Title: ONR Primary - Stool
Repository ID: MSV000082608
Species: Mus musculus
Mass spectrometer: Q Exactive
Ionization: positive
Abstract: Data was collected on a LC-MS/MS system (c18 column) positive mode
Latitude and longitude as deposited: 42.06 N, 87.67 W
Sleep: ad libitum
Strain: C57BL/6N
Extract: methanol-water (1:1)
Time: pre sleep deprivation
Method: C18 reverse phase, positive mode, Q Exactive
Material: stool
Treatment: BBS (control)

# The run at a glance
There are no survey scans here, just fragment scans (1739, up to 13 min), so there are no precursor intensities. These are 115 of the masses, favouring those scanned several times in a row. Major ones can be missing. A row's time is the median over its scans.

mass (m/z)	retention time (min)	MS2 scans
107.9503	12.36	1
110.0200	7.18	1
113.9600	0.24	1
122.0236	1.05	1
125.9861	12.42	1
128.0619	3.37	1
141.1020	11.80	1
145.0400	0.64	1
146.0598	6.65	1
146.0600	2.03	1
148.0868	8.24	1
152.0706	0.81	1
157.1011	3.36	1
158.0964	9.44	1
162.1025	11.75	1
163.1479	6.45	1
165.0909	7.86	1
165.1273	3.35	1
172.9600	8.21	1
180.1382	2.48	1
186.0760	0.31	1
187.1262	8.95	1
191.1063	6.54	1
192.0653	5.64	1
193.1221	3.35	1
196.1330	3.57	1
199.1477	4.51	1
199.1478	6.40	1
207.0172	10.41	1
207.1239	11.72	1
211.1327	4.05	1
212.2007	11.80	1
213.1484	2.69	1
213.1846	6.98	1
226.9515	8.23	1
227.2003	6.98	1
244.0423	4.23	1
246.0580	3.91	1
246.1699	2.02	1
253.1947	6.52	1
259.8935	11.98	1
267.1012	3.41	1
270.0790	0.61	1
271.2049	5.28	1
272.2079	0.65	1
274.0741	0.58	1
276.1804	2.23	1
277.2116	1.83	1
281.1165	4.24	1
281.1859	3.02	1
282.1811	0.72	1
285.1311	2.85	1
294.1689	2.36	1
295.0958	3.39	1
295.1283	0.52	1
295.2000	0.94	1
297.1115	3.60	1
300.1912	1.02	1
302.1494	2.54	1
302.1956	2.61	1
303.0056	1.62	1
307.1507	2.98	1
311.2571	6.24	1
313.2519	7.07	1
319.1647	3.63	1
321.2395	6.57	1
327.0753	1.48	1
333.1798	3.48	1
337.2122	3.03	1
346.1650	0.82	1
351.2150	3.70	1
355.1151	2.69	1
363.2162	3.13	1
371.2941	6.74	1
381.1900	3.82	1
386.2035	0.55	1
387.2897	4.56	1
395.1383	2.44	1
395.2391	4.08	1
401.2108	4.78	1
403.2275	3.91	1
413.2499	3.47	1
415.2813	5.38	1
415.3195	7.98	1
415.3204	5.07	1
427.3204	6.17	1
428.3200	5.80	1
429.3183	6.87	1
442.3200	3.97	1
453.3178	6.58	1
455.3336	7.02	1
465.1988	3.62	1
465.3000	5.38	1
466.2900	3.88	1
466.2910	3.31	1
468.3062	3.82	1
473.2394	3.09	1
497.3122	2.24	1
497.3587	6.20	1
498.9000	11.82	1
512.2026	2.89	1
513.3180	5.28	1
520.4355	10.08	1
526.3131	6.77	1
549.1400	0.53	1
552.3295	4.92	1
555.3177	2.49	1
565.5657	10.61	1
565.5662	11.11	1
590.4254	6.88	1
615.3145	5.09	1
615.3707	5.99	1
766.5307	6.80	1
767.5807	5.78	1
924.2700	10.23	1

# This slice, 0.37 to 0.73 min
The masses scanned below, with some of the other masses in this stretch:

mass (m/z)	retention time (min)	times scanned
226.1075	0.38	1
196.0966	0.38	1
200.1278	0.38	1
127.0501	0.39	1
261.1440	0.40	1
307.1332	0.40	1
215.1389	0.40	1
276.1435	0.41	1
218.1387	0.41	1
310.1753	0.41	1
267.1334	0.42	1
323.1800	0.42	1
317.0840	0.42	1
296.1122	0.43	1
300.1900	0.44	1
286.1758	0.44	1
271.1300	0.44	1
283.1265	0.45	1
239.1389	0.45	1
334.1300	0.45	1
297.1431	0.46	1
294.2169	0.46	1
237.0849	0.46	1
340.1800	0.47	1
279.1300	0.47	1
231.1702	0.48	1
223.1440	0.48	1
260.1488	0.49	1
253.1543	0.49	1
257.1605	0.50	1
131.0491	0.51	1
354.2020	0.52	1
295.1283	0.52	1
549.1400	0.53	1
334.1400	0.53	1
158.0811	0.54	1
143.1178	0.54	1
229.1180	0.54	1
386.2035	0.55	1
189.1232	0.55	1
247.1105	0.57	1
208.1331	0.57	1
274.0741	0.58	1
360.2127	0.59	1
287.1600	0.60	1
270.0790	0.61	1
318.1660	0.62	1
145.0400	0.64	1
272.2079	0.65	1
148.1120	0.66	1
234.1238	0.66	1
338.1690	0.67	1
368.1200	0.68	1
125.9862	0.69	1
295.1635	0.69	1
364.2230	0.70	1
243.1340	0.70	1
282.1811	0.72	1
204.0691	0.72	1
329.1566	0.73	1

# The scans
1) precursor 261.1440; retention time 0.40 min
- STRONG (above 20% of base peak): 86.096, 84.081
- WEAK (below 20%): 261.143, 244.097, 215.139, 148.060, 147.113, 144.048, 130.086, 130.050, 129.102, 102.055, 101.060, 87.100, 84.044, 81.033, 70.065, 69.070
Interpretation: [M+H]+ of C11H20N2O5. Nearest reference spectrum Leu-Glu, C(=O)(O)CCC(NC(=O)C(N)CC(C)C)C(=O)O; the fit is partial, so an isomer is as likely. (Carboxylic acids and derivatives).
Peaks: m/z 69.070 C5H9+; m/z 70.065 C4H8N+; m/z 84.044 C4H6NO+; m/z 84.081 C5H10N+; m/z 86.096 C5H12N+; m/z 102.055 C4H8NO2+; m/z 129.102 C6H13N2O+; m/z 130.050 C5H8NO3+; m/z 130.086 C6H12NO2+; m/z 147.113 C6H15N2O2+; m/z 148.060 C5H10NO4+; m/z 215.139 C10H19N2O3+ (CH2O2 lost); m/z 261.143 precursor

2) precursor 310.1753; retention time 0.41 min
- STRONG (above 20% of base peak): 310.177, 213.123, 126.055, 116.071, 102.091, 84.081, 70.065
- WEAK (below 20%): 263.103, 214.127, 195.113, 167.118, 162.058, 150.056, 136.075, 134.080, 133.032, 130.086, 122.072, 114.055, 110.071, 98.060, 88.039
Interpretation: Likely Pro-Pro-Pro, O=C(O)C1CCCN1C(=O)C1CCCN1C(=O)C1CCCN1 or a close isomer (C15H23N3O4, [M+H]+). Estimated probability 0.76. Class: Polypeptides.
Peaks: m/z 70.065 C4H8N+; m/z 84.081 C5H10N+; m/z 88.039 C3H6NO2+; m/z 98.060 C5H8NO+; m/z 102.091 C5H12NO+; m/z 110.071 C5H8N3+; m/z 114.055 C5H8NO2+; m/z 116.071 C5H10NO2+; m/z 122.072 C6H8N3+; m/z 126.055 C6H8NO2+; m/z 130.086 C6H12NO2+; m/z 136.075 C8H10NO+; m/z 150.056 C8H8NO2+; m/z 167.118 C9H15N2O+; m/z 195.113 C10H15N2O2+; m/z 213.123 C10H17N2O3+ (C5H7NO lost); m/z 310.177 precursor

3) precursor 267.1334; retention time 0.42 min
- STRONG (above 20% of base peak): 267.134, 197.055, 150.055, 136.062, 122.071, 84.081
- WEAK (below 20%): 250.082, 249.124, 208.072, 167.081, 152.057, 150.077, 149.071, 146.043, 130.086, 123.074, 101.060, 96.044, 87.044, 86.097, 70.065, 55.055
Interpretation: Ion formula C13H19N2O4+; adduct and structure open. This ion alone may not settle the call.

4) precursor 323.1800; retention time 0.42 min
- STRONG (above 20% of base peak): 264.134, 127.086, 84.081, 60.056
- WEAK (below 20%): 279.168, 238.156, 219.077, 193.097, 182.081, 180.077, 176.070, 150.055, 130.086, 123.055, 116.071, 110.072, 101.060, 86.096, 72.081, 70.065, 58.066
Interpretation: By mass alone: 130.086 C6H12NO2+, 127.086 C6H11N2O+, 84.081 C5H10N+, 70.065 C4H8N+, 58.066 C3H8N+.

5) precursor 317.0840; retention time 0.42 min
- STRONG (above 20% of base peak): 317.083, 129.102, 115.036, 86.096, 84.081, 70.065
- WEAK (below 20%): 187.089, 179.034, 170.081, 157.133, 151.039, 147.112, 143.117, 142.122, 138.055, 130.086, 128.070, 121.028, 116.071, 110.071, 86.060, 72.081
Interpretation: By mass alone: 170.081 C8H12NO3+, 138.055 C7H8NO2+, 130.086 C6H12NO2+, 116.071 C5H10NO2+, 110.071 C5H8N3+, 86.096 C5H12N+, 86.060 C4H8NO+, 84.081 C5H10N+, 72.081 C4H10N+, 70.065 C4H8N+.

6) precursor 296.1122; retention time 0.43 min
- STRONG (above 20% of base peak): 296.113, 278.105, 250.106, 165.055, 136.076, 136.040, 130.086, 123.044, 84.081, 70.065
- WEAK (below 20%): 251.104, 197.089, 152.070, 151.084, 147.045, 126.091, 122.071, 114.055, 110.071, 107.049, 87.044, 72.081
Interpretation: Ion formula C14H18NO6+; adduct and structure open. Estimated probability 0.95. Class: Carboxylic acids and derivatives. This scan alone may not settle the call.
Peaks: m/z 70.065 C4H8N+; m/z 72.081 C4H10N+; m/z 84.081 C5H10N+; m/z 87.044 C4H7O2+; m/z 107.049 C7H7O+; m/z 114.055 C5H8NO2+; m/z 123.044 C7H7O2+; m/z 126.091 C7H12NO+; m/z 130.086 C6H12NO2+; m/z 136.040 C7H6NO2+; m/z 136.076 C8H10NO+; m/z 147.045 C9H7O2+; m/z 152.070 C8H10NO2+; m/z 165.055 C9H9O3+; m/z 250.106 C13H16NO4+ (CH2O2 lost); m/z 296.113 precursor

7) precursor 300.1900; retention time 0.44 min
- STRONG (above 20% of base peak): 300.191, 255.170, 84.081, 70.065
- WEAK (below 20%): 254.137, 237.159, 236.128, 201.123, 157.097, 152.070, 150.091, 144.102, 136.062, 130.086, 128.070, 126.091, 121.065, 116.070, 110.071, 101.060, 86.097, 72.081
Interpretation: Best ion formula, uncertain: C14H26N3O4+. This scan alone may not settle the call. Estimated probability 0.52.
Peaks: m/z 70.065 C4H8N+; m/z 72.081 C4H10N+; m/z 84.081 C5H10N+; m/z 86.097 C5H12N+; m/z 101.060 C5H9O2+; m/z 110.071 C5H8N3+; m/z 116.070 C5H10NO2+; m/z 121.065 C8H9O+; m/z 126.091 C7H12NO+; m/z 128.070 C6H10NO2+; m/z 130.086 C6H12NO2+; m/z 144.102 C7H14NO2+; m/z 150.091 C9H12NO+; m/z 152.070 C8H10NO2+; m/z 157.097 C7H13N2O2+; m/z 201.123 C9H17N2O3+ (C5H9NO lost); m/z 236.128 C13H18NO3+; m/z 237.159 C13H21N2O2+ (CH5NO2 lost); m/z 255.170 C13H23N2O3+ (CH3NO lost); m/z 300.191 precursor

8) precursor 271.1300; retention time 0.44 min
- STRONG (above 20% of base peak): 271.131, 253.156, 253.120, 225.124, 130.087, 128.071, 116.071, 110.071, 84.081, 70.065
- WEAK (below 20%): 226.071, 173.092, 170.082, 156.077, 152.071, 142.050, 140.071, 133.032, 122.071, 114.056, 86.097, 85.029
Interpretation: Precursor loses H2O to 253.120, C2H7N to 226.071, CH2O2 to 225.124. By mass alone: 152.071 C8H10NO2+, 142.050 C6H8NO3+, 140.071 C7H10NO2+, 130.087 C6H12NO2+, 128.071 C6H10NO2+, 122.071 C6H8N3+, 116.071 C5H10NO2+, 114.056 C5H8NO2+, 110.071 C5H8N3+, 86.097 C5H12N+, 85.029 C4H5O2+, 84.081 C5H10N+, 70.065 C4H8N+.

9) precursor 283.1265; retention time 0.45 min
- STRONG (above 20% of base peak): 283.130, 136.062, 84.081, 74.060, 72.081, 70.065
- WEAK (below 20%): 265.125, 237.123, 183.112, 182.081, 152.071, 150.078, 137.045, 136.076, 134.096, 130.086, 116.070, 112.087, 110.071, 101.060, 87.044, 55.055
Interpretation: Appears at about the same time as scan 1, and together they fit one molecule, C11H20N2O5, as [M+H]+ there and [M+Na]+ here. Going by this scan only: By mass alone: 136.062 C5H6N5+, 130.086 C6H12NO2+, 116.070 C5H10NO2+, 112.087 C5H10N3+, 110.071 C5H8N3+, 101.060 C5H9O2+, 87.044 C4H7O2+, 84.081 C5H10N+, 74.060 C3H8NO+, 72.081 C4H10N+, 70.065 C4H8N+, 55.055 C4H7+.

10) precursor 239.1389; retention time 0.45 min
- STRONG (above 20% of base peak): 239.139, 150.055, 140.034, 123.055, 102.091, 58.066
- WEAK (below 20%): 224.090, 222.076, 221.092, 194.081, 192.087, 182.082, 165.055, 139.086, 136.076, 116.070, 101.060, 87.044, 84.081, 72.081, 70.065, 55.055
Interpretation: Best ion formula, uncertain: C12H19N2O3+. This scan alone may not settle the call. Estimated probability 0.71.
Peaks: m/z 55.055 C4H7+; m/z 58.066 C3H8N+; m/z 70.065 C4H8N+; m/z 72.081 C4H10N+; m/z 84.081 C5H10N+; m/z 87.044 C4H7O2+; m/z 101.060 C5H9O2+; m/z 102.091 C5H12NO+; m/z 116.070 C5H10NO2+; m/z 123.055 C6H7N2O+; m/z 136.076 C8H10NO+; m/z 139.086 C7H11N2O+; m/z 140.034 C6H6NO3+ (C6H13N lost); m/z 150.055 C8H8NO2+ (C4H11NO lost); m/z 165.055 C9H9O3+ (C3H10N2 lost); m/z 182.082 C9H12NO3+ (C3H7N lost); m/z 194.081 C10H12NO3+ (C2H7N lost); m/z 239.139 precursor

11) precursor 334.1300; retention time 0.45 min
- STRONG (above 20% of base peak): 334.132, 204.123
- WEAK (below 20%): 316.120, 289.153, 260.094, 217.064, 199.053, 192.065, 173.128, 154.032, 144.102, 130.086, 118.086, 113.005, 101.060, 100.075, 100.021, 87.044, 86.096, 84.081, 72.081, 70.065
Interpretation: Precursor loses H2O to 316.120. By mass alone: 144.102 C7H14NO2+, 130.086 C6H12NO2+, 118.086 C5H12NO2+, 101.060 C5H9O2+, 87.044 C4H7O2+, 86.096 C5H12N+, 84.081 C5H10N+, 72.081 C4H10N+, 70.065 C4H8N+. Tentative formulas, best first: C14H24NO6S+, score 0.09.

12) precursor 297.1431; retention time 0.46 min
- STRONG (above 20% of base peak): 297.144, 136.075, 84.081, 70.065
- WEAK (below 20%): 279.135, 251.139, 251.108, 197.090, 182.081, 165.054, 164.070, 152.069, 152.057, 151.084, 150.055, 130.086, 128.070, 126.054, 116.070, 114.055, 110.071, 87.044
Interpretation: Best ion formula, uncertain: C14H21N2O5+. This scan alone may not settle the call. Estimated probability 0.73.
Peaks: m/z 70.065 C4H8N+; m/z 84.081 C5H10N+; m/z 87.044 C4H7O2+; m/z 114.055 C5H8NO2+; m/z 116.070 C5H10NO2+; m/z 126.054 C6H8NO2+; m/z 128.070 C6H10NO2+; m/z 130.086 C6H12NO2+; m/z 136.075 C8H10NO+; m/z 150.055 C8H8NO2+; m/z 164.070 C9H10NO2+; m/z 165.054 C9H9O3+; m/z 182.081 C9H12NO3+; m/z 251.139 C13H19N2O3+ (CH2O2 lost); m/z 297.144 precursor

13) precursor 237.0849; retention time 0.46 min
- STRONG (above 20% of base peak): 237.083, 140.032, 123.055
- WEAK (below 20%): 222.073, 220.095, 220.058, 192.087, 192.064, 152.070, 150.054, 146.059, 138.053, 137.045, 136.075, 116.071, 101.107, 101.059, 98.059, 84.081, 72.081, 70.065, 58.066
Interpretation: Best ion formula, uncertain: C9H14N2NaO4+. Estimated probability 0.74.
Peaks: m/z 58.066 C3H8N+; m/z 70.065 C4H8N+; m/z 72.081 C4H10N+; m/z 84.081 C5H10N+; m/z 98.059 C5H8NO+; m/z 101.059 C5H9O2+; m/z 101.107 C5H13N2+; m/z 116.071 C5H10NO2+; m/z 123.055 C6H7N2O+; m/z 136.075 C8H10NO+; m/z 138.053 C5H9NNaO2+ (C4H5NO2 lost); m/z 140.032 C4H7NNaO3+ (C5H7NO lost); m/z 146.059 C9H8NO+; m/z 150.054 C8H8NO2+; m/z 152.070 C8H10NO2+ (CH4NNaO2 lost); m/z 220.058 C9H11NNaO4+ (NH3 lost); m/z 237.083 precursor

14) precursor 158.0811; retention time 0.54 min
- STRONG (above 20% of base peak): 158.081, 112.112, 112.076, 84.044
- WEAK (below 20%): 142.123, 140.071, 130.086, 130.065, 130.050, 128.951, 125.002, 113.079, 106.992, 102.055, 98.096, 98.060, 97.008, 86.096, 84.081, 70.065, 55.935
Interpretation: Ion formula C7H12NO3+; adduct and structure open. Estimated probability 1.00. Class: Carboxylic acids and derivatives.
Structure candidates, most likely first: 2-(ethylamino)pentanedioic acid, CCNC(CCC(=O)O)C(=O)O as [M+H-H2O]+ 0.10; 1-ethyl-5-oxopyrrolidine-2-carboxylic acid, CCN1C(=O)CCC1C(=O)O as [M+H]+ 0.06; none of these 0.84
Peaks: m/z 70.065 C4H8N+ (C3H4O3 lost); m/z 84.044 C4H6NO+ (C3H6O2 lost); m/z 84.081 C5H10N+ (C2H2O3 lost); m/z 86.096 C5H12N+ (C2O3 lost); m/z 98.060 C5H8NO+ (C2H4O2 lost); m/z 112.076 C6H10NO+ (CH2O2 lost); m/z 130.050 C5H8NO3+ (C2H4 lost); m/z 130.086 C6H12NO2+ (CO lost); m/z 158.081 precursor

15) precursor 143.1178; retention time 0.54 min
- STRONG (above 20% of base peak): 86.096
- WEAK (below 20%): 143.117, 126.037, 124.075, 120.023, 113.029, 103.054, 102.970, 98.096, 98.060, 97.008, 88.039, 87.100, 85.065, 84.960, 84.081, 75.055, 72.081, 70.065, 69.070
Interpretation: Ion C7H15N2O+, likely [M+H]+ of C7H14N2O; structure open. Estimated probability 0.90. Class: Carboxylic acids and derivatives.
Peaks: m/z 69.070 C5H9+ (C2H6N2O lost); m/z 75.055 C2H7N2O+ (C5H8 lost); m/z 85.065 C5H9O+ (C2H6N2 lost); m/z 86.096 C5H12N+ (C2H3NO lost); m/z 98.060 C5H8NO+ (C2H7N lost); m/z 98.096 C6H12N+ (CH3NO lost); m/z 143.117 precursor

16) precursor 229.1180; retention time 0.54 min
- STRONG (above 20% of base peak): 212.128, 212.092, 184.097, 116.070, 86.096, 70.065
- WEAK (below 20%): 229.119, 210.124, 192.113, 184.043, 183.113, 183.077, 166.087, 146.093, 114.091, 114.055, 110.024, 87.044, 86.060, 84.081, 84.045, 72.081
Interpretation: Ion C10H17N2O4+, likely [M+H]+ of C10H16N2O4; structure open. Estimated probability 0.98. Class: Carboxylic acids and derivatives.
Structure candidates for C10H16N2O4 [M+H]+, most likely first: CC(CC(N)=O)C(=O)N1CCCC1C(=O)O 0.33; NC(=O)CCCC(=O)N1CCCC1C(=O)O (in silico) 0.03; none of these 0.64
Peaks: m/z 70.065 C4H8N+; m/z 72.081 C4H10N+; m/z 84.045 C4H6NO+; m/z 84.081 C5H10N+; m/z 86.060 C4H8NO+; m/z 86.096 C5H12N+; m/z 87.044 C4H7O2+; m/z 110.024 C5H4NO2+; m/z 114.055 C5H8NO2+; m/z 114.091 C6H12NO+; m/z 116.070 C5H10NO2+; m/z 166.087 C9H12NO2+ (CH5NO2 lost); m/z 183.077 C8H11N2O3+ (C2H6O lost); m/z 183.113 C9H15N2O2+ (CH2O2 lost); m/z 184.097 C9H14NO3+ (CH3NO lost); m/z 212.092 C10H14NO4+ (NH3 lost); m/z 229.119 precursor

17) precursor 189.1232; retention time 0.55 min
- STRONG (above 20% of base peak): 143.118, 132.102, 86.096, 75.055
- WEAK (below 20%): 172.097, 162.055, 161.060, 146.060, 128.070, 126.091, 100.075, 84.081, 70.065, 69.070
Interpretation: Ion C8H17N2O3+, likely [M+H]+ of C8H16N2O3; structure open. Estimated probability 0.95. Class: Carboxylic acids and derivatives.
Structure candidates for C8H16N2O3 [M+H]+, most likely first: Gly-Ile, CCC(C)C(NC(=O)CN)C(=O)O 0.15; Gly-Leu, CC(C)CC(NC(=O)CN)C(=O)O 0.12; none of these 0.73
Peaks: m/z 69.070 C5H9+; m/z 75.055 C2H7N2O+; m/z 84.081 C5H10N+; m/z 86.096 C5H12N+; m/z 126.091 C7H12NO+ (CH5NO2 lost); m/z 132.102 C6H14NO2+ (C2H3NO lost); m/z 143.118 C7H15N2O+ (CH2O2 lost)

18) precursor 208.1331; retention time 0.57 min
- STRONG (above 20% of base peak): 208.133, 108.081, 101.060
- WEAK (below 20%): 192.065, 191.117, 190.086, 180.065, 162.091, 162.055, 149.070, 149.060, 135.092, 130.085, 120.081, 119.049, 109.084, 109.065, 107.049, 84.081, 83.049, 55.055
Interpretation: Ion formula C12H18NO2+; adduct and structure open. Estimated probability 1.00.
Peaks: m/z 55.055 C4H7+; m/z 83.049 C5H7O+; m/z 84.081 C5H10N+; m/z 101.060 C5H9O2+; m/z 108.081 C7H10N+; m/z 149.060 C9H9O2+ (C3H9N lost); m/z 162.091 C10H12NO+ (C2H6O lost); m/z 208.133 precursor

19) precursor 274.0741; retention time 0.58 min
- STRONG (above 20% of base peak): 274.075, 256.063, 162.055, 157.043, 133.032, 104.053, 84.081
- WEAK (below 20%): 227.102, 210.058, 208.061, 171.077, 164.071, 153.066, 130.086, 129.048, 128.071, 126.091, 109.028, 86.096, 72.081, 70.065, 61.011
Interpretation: Ion C11H16NO5S+, likely [M+H]+ of C11H15NO5S; structure open. Estimated probability 0.94. Class: Carboxylic acids and derivatives.
Structure candidates for C11H15NO5S [M+H]+, most likely first: CSCCC(NC(=O)c1ccc(CO)o1)C(=O)O (in silico) 0.16; none of these 0.84
Peaks: m/z 61.011 C2H5S+; m/z 70.065 C4H8N+; m/z 72.081 C4H10N+; m/z 84.081 C5H10N+; m/z 86.096 C5H12N+; m/z 104.053 C4H10NS+; m/z 109.028 C6H5O2+; m/z 130.086 C6H12NO2+; m/z 133.032 C5H9O2S+; m/z 162.055 C9H8NO2+; m/z 164.071 C9H10NO2+; m/z 208.061 C10H10NO4+; m/z 210.058 C10H12NO2S+ (CH2O2 + H2O lost); m/z 256.063 C11H14NO4S+ (H2O lost); m/z 274.075 precursor

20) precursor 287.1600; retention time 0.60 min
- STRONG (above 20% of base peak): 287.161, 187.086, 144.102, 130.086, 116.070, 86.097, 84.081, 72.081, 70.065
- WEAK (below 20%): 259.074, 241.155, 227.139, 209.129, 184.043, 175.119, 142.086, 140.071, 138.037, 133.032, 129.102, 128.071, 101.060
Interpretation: Ion C13H23N2O5+, likely [M+H]+ of C13H22N2O5; structure open. Estimated probability 0.90. Class: Carboxylic acids and derivatives.
Peaks: m/z 70.065 C4H8N+; m/z 72.081 C4H10N+; m/z 84.081 C5H10N+; m/z 86.097 C5H12N+; m/z 101.060 C5H9O2+; m/z 116.070 C5H10NO2+; m/z 128.071 C6H10NO2+; m/z 129.102 C6H13N2O+; m/z 130.086 C6H12NO2+; m/z 140.071 C7H10NO2+; m/z 142.086 C7H12NO2+; m/z 144.102 C7H14NO2+; m/z 187.086 C11H11N2O+; m/z 209.129 C11H17N2O2+ (C2H6O3 lost); m/z 227.139 C11H19N2O3+ (C2H4O2 lost); m/z 241.155 C12H21N2O3+ (CH2O2 lost); m/z 287.161 precursor

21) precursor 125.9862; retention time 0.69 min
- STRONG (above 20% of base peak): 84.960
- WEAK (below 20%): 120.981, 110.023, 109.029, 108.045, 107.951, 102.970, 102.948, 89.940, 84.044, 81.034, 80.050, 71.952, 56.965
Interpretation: Reads as calcium adduct ion (CaC3H4NO2+). Estimated probability 0.65.

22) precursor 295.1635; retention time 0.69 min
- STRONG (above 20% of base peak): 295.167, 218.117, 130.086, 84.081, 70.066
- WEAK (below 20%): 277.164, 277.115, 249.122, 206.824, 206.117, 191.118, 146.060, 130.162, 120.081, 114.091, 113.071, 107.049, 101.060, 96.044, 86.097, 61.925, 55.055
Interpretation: By mass alone: 130.086 C6H12NO2+, 120.081 C8H10N+, 114.091 C6H12NO+, 113.071 C5H9N2O+, 101.060 C5H9O2+, 86.097 C5H12N+, 84.081 C5H10N+, 70.066 C4H8N+, 55.055 C4H7+. Tentative formulas, best first: C15H23N2O4+, score 0.10.

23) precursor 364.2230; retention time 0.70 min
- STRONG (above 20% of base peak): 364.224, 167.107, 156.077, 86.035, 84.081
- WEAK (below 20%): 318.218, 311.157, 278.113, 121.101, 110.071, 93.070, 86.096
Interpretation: Best ion formula, uncertain: C19H30N3O4+. This scan alone may not settle the call. Estimated probability 0.80.
Peaks: m/z 84.081 C5H10N+; m/z 86.096 C5H12N+; m/z 93.070 C7H9+; m/z 110.071 C5H8N3+; m/z 121.101 C9H13+; m/z 156.077 C6H10N3O2+; m/z 167.107 C10H15O2+; m/z 278.113 C13H16N3O4+ (C6H14 lost); m/z 318.218 C18H28N3O2+ (CH2O2 lost); m/z 364.224 precursor

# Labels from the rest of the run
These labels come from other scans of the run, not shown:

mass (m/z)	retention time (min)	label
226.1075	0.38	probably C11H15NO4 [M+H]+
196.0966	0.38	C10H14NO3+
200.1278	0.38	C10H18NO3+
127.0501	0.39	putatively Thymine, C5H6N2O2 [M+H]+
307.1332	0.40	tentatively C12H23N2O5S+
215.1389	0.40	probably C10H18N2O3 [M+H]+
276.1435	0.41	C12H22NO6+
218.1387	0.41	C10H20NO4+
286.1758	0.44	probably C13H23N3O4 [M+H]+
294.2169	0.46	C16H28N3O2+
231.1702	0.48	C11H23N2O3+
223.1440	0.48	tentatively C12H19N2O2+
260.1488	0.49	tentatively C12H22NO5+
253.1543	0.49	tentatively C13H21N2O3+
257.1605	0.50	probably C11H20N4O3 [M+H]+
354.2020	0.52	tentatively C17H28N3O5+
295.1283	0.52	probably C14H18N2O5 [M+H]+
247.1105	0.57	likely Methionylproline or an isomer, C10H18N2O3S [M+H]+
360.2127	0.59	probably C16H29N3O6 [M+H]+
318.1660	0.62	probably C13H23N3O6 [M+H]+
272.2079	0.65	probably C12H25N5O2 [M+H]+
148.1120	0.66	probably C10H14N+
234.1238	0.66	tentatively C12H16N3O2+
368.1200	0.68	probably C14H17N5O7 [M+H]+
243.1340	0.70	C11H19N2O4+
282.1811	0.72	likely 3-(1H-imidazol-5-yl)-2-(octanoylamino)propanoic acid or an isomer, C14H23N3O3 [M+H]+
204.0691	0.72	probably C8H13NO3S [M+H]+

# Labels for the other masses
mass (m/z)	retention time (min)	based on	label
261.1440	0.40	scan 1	tentatively Leu-Glu or an isomer, C11H20N2O5 [M+H]+
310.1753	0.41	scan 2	likely Pro-Pro-Pro or an isomer, C15H23N3O4 [M+H]+
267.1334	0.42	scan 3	probably C13H19N2O4+
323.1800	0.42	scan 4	unassigned
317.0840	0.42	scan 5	unassigned
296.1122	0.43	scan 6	probably C14H18NO6+
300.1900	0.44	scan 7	tentatively C14H26N3O4+
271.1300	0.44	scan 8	unassigned
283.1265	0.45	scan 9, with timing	probably [M+Na]+ of the molecule that gives 261.1440 (tentatively Leu-Glu or an isomer)
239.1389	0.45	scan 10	tentatively C12H19N2O3+
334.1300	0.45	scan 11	unassigned
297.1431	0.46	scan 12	tentatively C14H21N2O5+
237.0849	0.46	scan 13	tentatively C9H14N2NaO4+
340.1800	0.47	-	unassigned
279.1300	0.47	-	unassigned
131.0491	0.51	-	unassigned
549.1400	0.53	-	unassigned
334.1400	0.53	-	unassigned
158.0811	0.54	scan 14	C7H12NO3+
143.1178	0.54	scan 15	probably C7H14N2O [M+H]+
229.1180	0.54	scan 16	probably C10H16N2O4 [M+H]+
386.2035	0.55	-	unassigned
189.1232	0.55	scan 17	probably C8H16N2O3 [M+H]+
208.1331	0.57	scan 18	C12H18NO2+
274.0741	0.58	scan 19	probably C11H15NO5S [M+H]+
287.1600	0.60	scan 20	probably C13H22N2O5 [M+H]+
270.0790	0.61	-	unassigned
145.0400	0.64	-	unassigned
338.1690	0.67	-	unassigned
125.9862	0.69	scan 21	probably a calcium adduct ion
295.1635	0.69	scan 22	unassigned
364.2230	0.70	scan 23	tentatively C19H30N3O4+
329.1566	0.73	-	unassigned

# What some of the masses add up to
- At 0.40 min, 2 masses probably come from one molecule, tentatively Leu-Glu or an isomer (C11H20N2O5): 261.1440 [M+H]+ and 283.1265 [M+Na]+.